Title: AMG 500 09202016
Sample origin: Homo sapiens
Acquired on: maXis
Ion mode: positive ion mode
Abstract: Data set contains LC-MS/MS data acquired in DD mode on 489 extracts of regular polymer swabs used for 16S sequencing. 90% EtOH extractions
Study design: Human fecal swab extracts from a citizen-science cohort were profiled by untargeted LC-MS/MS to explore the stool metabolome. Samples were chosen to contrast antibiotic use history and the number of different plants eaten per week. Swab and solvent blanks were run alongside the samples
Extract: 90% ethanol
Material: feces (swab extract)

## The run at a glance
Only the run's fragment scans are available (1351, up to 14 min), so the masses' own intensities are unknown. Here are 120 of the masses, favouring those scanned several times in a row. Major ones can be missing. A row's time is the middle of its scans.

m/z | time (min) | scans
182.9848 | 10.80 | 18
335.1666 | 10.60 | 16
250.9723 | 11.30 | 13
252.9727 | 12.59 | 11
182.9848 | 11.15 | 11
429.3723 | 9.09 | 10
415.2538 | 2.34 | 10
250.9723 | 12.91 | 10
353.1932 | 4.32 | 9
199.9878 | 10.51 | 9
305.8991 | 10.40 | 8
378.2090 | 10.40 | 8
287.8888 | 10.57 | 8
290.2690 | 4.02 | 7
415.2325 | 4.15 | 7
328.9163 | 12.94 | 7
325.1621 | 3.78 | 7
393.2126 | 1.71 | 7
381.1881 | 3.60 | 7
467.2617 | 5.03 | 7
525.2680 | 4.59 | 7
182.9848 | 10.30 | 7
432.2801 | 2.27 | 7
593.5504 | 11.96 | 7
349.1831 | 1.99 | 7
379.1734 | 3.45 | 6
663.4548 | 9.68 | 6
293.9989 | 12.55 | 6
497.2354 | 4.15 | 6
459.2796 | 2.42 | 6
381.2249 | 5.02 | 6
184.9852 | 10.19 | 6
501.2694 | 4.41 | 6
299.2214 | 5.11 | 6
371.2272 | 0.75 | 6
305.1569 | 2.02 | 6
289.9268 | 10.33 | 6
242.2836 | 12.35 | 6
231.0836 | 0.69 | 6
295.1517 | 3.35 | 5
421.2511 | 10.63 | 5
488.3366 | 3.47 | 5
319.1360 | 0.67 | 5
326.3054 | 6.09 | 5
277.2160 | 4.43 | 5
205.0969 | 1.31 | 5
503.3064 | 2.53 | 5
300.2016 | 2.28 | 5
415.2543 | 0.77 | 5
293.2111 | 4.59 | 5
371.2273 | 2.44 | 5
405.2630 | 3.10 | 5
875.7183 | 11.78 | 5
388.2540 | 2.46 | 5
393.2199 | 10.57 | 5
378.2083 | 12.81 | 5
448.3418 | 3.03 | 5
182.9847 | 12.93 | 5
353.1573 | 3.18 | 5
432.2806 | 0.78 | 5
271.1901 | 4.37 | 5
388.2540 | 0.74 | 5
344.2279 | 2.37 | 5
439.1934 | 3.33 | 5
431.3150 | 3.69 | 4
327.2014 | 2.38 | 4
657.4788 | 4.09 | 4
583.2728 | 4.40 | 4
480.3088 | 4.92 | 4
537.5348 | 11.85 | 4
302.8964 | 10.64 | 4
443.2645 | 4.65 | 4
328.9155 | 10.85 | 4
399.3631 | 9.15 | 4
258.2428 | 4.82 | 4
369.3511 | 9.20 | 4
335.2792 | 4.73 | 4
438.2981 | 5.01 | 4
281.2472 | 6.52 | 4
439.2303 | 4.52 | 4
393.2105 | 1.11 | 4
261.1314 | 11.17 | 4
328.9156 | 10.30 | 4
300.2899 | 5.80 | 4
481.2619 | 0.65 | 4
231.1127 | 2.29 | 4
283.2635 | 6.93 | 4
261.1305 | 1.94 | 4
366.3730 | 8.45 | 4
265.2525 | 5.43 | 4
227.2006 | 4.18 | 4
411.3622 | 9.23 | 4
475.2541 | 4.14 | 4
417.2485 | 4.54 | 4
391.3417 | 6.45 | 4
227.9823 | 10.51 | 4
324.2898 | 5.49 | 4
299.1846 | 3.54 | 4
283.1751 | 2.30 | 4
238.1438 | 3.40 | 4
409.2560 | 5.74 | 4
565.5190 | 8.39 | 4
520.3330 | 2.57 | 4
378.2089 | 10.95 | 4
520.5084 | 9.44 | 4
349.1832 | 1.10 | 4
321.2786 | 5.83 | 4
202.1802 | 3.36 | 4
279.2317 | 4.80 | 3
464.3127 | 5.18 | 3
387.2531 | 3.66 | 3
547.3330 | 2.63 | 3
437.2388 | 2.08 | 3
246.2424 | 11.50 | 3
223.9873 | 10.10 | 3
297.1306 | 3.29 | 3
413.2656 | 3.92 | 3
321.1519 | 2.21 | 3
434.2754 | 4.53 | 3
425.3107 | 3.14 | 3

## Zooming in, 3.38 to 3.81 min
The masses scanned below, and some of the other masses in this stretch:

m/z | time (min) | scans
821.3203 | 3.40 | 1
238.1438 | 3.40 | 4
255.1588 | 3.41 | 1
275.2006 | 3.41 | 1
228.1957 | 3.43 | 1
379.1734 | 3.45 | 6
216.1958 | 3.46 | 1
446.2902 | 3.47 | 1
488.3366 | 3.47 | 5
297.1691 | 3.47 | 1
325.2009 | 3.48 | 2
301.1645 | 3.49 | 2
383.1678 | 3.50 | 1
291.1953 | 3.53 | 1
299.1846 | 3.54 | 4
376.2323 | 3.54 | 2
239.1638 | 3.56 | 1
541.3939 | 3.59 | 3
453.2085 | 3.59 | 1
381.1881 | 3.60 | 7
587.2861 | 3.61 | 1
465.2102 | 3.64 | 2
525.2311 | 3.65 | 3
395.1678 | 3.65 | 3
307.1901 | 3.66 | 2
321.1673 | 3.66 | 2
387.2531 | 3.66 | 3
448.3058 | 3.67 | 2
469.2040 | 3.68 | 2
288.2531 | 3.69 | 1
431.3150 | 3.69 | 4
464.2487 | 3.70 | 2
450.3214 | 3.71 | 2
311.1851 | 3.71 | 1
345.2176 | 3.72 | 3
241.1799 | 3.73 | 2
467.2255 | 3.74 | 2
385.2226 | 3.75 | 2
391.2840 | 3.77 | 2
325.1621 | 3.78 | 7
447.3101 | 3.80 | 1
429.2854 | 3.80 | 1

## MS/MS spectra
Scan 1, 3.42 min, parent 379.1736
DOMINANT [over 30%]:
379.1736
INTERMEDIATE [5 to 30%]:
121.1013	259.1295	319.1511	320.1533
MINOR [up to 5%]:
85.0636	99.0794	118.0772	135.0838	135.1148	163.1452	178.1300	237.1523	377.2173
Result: C18H28NaO7+; most likely C18H28O7 as [M+Na]+. No structure assigned. A better scan would help confirm this. Confidence 0.88.
Fragment ions:
- 379.1736 C18H28NaO7+ (precursor)
- 319.1511 C16H24NaO5+ (loss of C2H4O2)
- 259.1295 C14H20NaO3+
- 121.1013 C9H13+
- 118.0772 C9H10+•
- 99.0794 C6H11O+
- 85.0636 C5H9O+

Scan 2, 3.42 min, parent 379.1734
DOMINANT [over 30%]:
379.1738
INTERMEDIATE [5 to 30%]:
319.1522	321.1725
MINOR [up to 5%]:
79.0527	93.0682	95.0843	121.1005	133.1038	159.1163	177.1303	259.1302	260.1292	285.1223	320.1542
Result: Neutral losses: C2H4O2 to 319.1522. Fragments with one fitting formula: 159.1163 C12H15+, 121.1005 C9H13+.

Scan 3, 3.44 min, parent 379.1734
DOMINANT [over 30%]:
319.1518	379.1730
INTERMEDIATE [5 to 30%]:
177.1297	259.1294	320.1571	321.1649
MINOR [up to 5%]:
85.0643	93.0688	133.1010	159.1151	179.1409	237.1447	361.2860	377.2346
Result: C18H28NaO7+; most likely C18H28O7 as [M+Na]+. No structure assigned. A better scan would help confirm this. Confidence 0.91.
Fragment ions:
- 379.1730 C18H28NaO7+ (precursor)
- 319.1518 C18H23O5+
- 259.1294 C14H20NaO3+
- 237.1447 C12H22NaO3+
- 179.1409 C10H20NaO+
- 133.1010 C10H13+
- 93.0688 C7H9+
- 85.0643 C5H9O+

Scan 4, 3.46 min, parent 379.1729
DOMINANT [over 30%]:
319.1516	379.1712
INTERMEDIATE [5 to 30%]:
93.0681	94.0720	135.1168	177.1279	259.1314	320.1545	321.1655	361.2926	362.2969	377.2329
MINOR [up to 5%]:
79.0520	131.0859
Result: Best ion formula, uncertain: C18H28NaO7+. Confidence 0.86.
Fragment ions:
- 379.1712 C18H28NaO7+ (precursor)
- 321.1655 C16H26NaO5+ (loss of C2H2O2)
- 319.1516 C16H24NaO5+ (loss of C2H4O2)
- 259.1314 C16H19O3+
- 135.1168 C10H15+
- 131.0859 C10H11+

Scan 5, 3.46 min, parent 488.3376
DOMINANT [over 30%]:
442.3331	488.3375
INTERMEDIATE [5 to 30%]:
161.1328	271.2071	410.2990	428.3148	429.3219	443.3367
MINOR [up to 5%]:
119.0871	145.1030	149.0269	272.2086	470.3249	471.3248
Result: Best ion formula, uncertain: C29H46NO5+.

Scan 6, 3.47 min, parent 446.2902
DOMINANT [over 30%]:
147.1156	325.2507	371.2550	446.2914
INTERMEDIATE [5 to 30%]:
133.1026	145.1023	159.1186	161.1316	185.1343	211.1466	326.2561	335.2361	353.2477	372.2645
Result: Fragments with one fitting formula: 161.1316 C12H17+.

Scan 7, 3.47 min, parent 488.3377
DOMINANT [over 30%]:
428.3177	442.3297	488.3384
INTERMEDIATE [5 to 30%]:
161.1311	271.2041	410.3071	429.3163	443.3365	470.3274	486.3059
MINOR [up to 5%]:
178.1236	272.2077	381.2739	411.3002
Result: Neutral losses: CH2O2 to 442.3297.

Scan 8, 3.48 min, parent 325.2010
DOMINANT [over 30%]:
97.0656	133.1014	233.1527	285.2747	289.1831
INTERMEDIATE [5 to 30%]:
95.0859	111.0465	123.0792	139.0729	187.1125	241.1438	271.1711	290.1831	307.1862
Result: Best ion formula, uncertain: C18H29O5+.

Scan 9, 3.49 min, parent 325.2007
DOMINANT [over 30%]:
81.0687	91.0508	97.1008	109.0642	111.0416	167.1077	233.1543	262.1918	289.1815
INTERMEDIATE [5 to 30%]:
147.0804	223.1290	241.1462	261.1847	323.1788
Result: Best ion formula, uncertain: C18H29O5+. A better scan would help confirm this. Much of the strong signal is not assigned to this ion.

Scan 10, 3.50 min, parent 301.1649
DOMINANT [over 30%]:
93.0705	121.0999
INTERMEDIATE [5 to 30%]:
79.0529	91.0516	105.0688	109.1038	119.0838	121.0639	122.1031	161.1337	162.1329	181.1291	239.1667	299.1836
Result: Best ion formula, uncertain: C15H25O6+. A better scan would help confirm this. Confidence 0.87.
Fragment ions:
- 121.0999 C9H13+
- 121.0639 C8H9O+
- 105.0688 C8H9+
- 93.0705 C7H9+

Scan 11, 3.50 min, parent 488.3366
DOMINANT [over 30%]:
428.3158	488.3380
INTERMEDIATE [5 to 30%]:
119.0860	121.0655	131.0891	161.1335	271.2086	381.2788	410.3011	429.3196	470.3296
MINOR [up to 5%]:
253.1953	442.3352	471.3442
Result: Best ion formula, uncertain: C29H46NO5+. A better scan would help confirm this.

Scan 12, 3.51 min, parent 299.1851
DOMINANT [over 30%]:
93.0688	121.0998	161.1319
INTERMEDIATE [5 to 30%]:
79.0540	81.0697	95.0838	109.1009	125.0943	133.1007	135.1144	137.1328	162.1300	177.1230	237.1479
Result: Neutral losses: C6H10O5 to 137.1328. Fragments with one fitting formula: 161.1319 C12H17+, 133.1007 C10H13+, 109.1009 C8H13+, 81.0697 C6H9+, 79.0540 C6H7+.

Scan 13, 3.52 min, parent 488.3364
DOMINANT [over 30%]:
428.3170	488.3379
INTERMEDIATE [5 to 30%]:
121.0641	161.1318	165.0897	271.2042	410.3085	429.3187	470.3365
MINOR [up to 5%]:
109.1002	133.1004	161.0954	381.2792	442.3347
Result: Ion formula C29H46NO5+; adduct and structure open.

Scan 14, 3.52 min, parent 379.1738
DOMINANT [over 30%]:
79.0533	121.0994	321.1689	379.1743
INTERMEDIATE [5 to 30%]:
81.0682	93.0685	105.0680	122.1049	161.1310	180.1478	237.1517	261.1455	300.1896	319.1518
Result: C18H28NaO7+; most likely C18H28O7 as [M+Na]+. No structure assigned. A better scan would help confirm this. Confidence 0.92.
Fragment ions:
- 379.1743 C18H28NaO7+ (precursor)
- 321.1689 C18H25O5+
- 319.1518 C18H23O5+
- 261.1455 C14H22NaO3+
- 161.1310 C12H17+
- 79.0533 C6H7+

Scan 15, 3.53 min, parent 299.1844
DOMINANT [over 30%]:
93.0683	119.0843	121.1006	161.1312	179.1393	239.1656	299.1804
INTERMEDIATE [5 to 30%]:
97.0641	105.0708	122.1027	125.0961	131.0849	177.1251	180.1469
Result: Fragments with one fitting formula: 125.0961 C8H13O+, 121.1006 C9H13+, 97.0641 C6H9O+.

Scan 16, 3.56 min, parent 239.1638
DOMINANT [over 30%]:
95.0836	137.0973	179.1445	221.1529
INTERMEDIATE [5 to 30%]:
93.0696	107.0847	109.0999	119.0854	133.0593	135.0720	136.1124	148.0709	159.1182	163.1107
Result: Ion formula C14H23O3+; adduct and structure open.

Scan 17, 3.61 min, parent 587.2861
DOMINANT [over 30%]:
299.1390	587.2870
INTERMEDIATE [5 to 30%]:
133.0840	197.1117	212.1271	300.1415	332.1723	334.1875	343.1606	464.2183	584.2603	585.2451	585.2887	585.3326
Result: Best ion formula, uncertain: C33H39N4O6+. Confidence 0.86.
Fragment ions:
- 587.2870 C33H39N4O6+ (precursor)
- 343.1606 C14H23N4O6+
- 334.1875 C18H26N2O4+•
- 332.1723 C18H24N2O4+•
- 299.1390 C17H19N2O3+
- 212.1271 C11H18NO3+
- 197.1117 C6H17N2O5+

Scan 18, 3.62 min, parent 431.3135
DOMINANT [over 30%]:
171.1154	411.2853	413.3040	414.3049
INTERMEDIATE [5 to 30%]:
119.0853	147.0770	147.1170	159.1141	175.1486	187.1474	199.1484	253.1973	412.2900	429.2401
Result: Ion formula C27H43O4+; adduct and structure open. A better scan would help confirm this.

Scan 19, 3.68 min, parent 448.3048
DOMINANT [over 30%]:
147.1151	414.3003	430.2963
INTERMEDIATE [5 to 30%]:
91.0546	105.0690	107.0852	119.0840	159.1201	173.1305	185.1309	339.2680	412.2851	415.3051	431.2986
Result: Ion formula C26H42NO5+; adduct and structure open.

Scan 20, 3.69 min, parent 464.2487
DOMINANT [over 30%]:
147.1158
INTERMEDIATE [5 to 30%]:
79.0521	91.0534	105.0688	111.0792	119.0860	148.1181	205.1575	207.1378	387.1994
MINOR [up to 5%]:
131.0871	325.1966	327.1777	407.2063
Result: C21H38NO10+; most likely C21H34O10 as [M+NH4]+. No structure assigned. A better scan would help confirm this. Confidence 0.86.
Fragment ions:
- 387.1994 C19H31O8+ (loss of C2H7NO2)
- 207.1378 C13H19O2+
- 205.1575 C14H21O+
- 147.1158 C11H15+
- 119.0860 C9H11+
- 111.0792 C7H11O+
- 105.0688 C8H9+
- 91.0534 C7H7+

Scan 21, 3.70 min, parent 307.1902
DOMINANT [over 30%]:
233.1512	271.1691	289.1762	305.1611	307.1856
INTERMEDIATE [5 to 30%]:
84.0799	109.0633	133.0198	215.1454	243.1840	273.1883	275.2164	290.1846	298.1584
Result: Neutral losses: 2 H2O to 271.1691. Fragments with one fitting formula: 84.0799 C5H10N+.

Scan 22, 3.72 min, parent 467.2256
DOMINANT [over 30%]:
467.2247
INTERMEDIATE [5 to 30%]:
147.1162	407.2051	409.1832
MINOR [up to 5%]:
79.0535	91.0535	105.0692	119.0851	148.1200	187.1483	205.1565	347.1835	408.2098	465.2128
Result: C22H36NaO9+; most likely C22H36O9 as [M+Na]+. No structure assigned. Confidence 0.80.
Fragment ions:
- 467.2247 C22H36NaO9+ (precursor)
- 407.2051 C22H31O7+
- 347.1835 C20H27O5+
- 205.1565 C12H22NaO+
- 187.1483 C14H19+
- 147.1162 C11H15+
- 119.0851 C9H11+
- 105.0692 C8H9+
- 91.0535 C7H7+
- 79.0535 C6H7+

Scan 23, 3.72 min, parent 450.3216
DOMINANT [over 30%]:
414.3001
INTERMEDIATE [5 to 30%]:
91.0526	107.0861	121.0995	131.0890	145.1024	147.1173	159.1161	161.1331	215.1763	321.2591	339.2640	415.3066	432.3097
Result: [M+H]+ of C26H43NO5; probably glycodeoxycholic acid, CC(CCC(=O)NCC(=O)O)C1CCC2C3CCC4CC(O)CCC4(C)C3CC(O)C12C or a near isomer. Confidence 0.88.
Fragment ions:
- 432.3097 C26H42NO4+ (loss of H2O)
- 415.3066 C26H41NO3+•
- 414.3001 C26H40NO3+ (loss of 2 H2O)
- 159.1161 C12H15+
- 147.1173 C11H15+
- 107.0861 C8H11+
Candidates for C26H43NO5 [M+H]+, with the chance of each:
- glycodeoxycholic acid, CC(CCC(=O)NCC(=O)O)C1CCC2C3CCC4CC(O)CCC4(C)C3CC(O)C12C, p=36%
- Glycohyodeoxycholic acid, CC(CCC(=O)NCC(=O)O)C1CCC2C3CC(O)C4CC(O)CCC4(C)C3CCC12C, p=5%
- CC(CCC(=O)NCC(=O)O)C1CCC2C3C(O)CC4C(O)CCCC4(C)C3CCC12C, p=4%
- other, p=55%

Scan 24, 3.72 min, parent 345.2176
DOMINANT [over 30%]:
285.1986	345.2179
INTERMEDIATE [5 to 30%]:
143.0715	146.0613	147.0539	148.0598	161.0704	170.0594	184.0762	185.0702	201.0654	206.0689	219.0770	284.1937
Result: Not annotated.

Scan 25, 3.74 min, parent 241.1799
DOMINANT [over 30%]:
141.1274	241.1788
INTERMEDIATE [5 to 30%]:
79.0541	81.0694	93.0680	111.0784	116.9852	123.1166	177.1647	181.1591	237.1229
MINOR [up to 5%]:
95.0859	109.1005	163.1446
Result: Ion formula C14H25O3+; adduct and structure open. A better scan would help confirm this. Confidence 0.91.
Fragment ions:
- 241.1788 C14H25O3+ (precursor)
- 181.1591 C12H21O+ (loss of C2H4O2)
- 141.1274 C9H17O+
- 123.1166 C9H15+
- 109.1005 C8H13+
- 95.0859 C7H11+
- 81.0694 C6H9+
- 79.0541 C6H7+

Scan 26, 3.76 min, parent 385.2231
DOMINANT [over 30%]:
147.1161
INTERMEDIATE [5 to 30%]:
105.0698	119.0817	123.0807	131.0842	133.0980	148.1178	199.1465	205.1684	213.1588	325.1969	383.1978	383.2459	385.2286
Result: Ion formula C20H33O7+; adduct and structure open. A better scan would help confirm this.

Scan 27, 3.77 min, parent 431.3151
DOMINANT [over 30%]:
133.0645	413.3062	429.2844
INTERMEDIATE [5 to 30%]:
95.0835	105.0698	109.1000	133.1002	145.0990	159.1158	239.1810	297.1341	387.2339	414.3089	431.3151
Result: Best ion formula, uncertain: C27H43O4+.

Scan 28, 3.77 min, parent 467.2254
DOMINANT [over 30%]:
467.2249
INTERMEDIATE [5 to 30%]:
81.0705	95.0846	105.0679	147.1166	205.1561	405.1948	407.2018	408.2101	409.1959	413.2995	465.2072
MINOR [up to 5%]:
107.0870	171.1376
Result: Best ion formula, uncertain: C22H36NaO9+.

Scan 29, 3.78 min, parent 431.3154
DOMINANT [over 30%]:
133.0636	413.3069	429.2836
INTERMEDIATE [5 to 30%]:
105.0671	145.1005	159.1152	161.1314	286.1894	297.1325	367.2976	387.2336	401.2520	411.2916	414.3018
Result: Best ion formula, uncertain: C27H43O4+. Much of the strong signal is not assigned to this ion.

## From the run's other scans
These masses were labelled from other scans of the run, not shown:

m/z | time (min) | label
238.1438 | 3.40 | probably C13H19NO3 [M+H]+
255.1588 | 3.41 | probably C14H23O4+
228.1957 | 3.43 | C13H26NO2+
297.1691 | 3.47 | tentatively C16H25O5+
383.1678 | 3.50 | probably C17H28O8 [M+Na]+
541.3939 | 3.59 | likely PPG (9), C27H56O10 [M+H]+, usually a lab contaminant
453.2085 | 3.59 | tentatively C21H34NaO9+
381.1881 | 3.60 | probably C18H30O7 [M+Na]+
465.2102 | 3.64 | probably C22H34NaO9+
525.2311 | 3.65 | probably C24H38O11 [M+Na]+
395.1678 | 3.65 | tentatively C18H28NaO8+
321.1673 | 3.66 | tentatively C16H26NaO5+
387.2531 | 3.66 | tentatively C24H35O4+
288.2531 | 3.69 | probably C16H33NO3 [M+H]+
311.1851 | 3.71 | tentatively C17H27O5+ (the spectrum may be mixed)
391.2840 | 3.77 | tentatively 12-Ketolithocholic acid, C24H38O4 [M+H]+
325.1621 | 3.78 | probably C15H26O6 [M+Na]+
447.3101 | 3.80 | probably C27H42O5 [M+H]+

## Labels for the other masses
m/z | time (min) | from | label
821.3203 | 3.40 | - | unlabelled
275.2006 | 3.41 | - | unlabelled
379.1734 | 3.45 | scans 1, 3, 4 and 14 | probably C18H28O7 [M+Na]+
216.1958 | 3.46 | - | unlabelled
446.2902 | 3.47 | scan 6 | unlabelled
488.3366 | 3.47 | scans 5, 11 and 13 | tentatively C29H46NO5+
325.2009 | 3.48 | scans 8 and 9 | tentatively C18H29O5+
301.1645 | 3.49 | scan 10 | tentatively C15H25O6+
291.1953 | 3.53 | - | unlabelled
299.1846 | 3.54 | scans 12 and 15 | unlabelled
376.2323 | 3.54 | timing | probably [M+NH4]+ of the molecule that gives 381.1881 (C18H30O7)
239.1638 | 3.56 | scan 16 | probably C14H23O3+
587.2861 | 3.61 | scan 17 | tentatively C33H39N4O6+
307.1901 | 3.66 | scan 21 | unlabelled
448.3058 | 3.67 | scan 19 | probably C26H42NO5+
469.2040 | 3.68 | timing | probably [M+Na]+ of the molecule that gives 464.2487 (C21H34O10)
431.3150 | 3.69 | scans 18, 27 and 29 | probably C27H43O4+
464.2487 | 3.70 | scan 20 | probably C21H34O10 [M+NH4]+
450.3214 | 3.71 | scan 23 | likely glycodeoxycholic acid or an isomer, C26H43NO5 [M+H]+
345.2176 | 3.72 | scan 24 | unlabelled
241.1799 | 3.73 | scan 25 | probably C14H25O3+
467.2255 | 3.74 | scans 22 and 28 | probably C22H36O9 [M+Na]+
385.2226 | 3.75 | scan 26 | probably C20H33O7+
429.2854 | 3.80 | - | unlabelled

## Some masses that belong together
- At 3.60 min, 2 masses probably come from one molecule, C18H30O7: 381.1881 [M+Na]+ and 376.2323 [M+NH4]+.
- At 3.70 min, 2 masses probably come from one molecule, C21H34O10: 464.2487 [M+NH4]+ and 469.2040 [M+Na]+.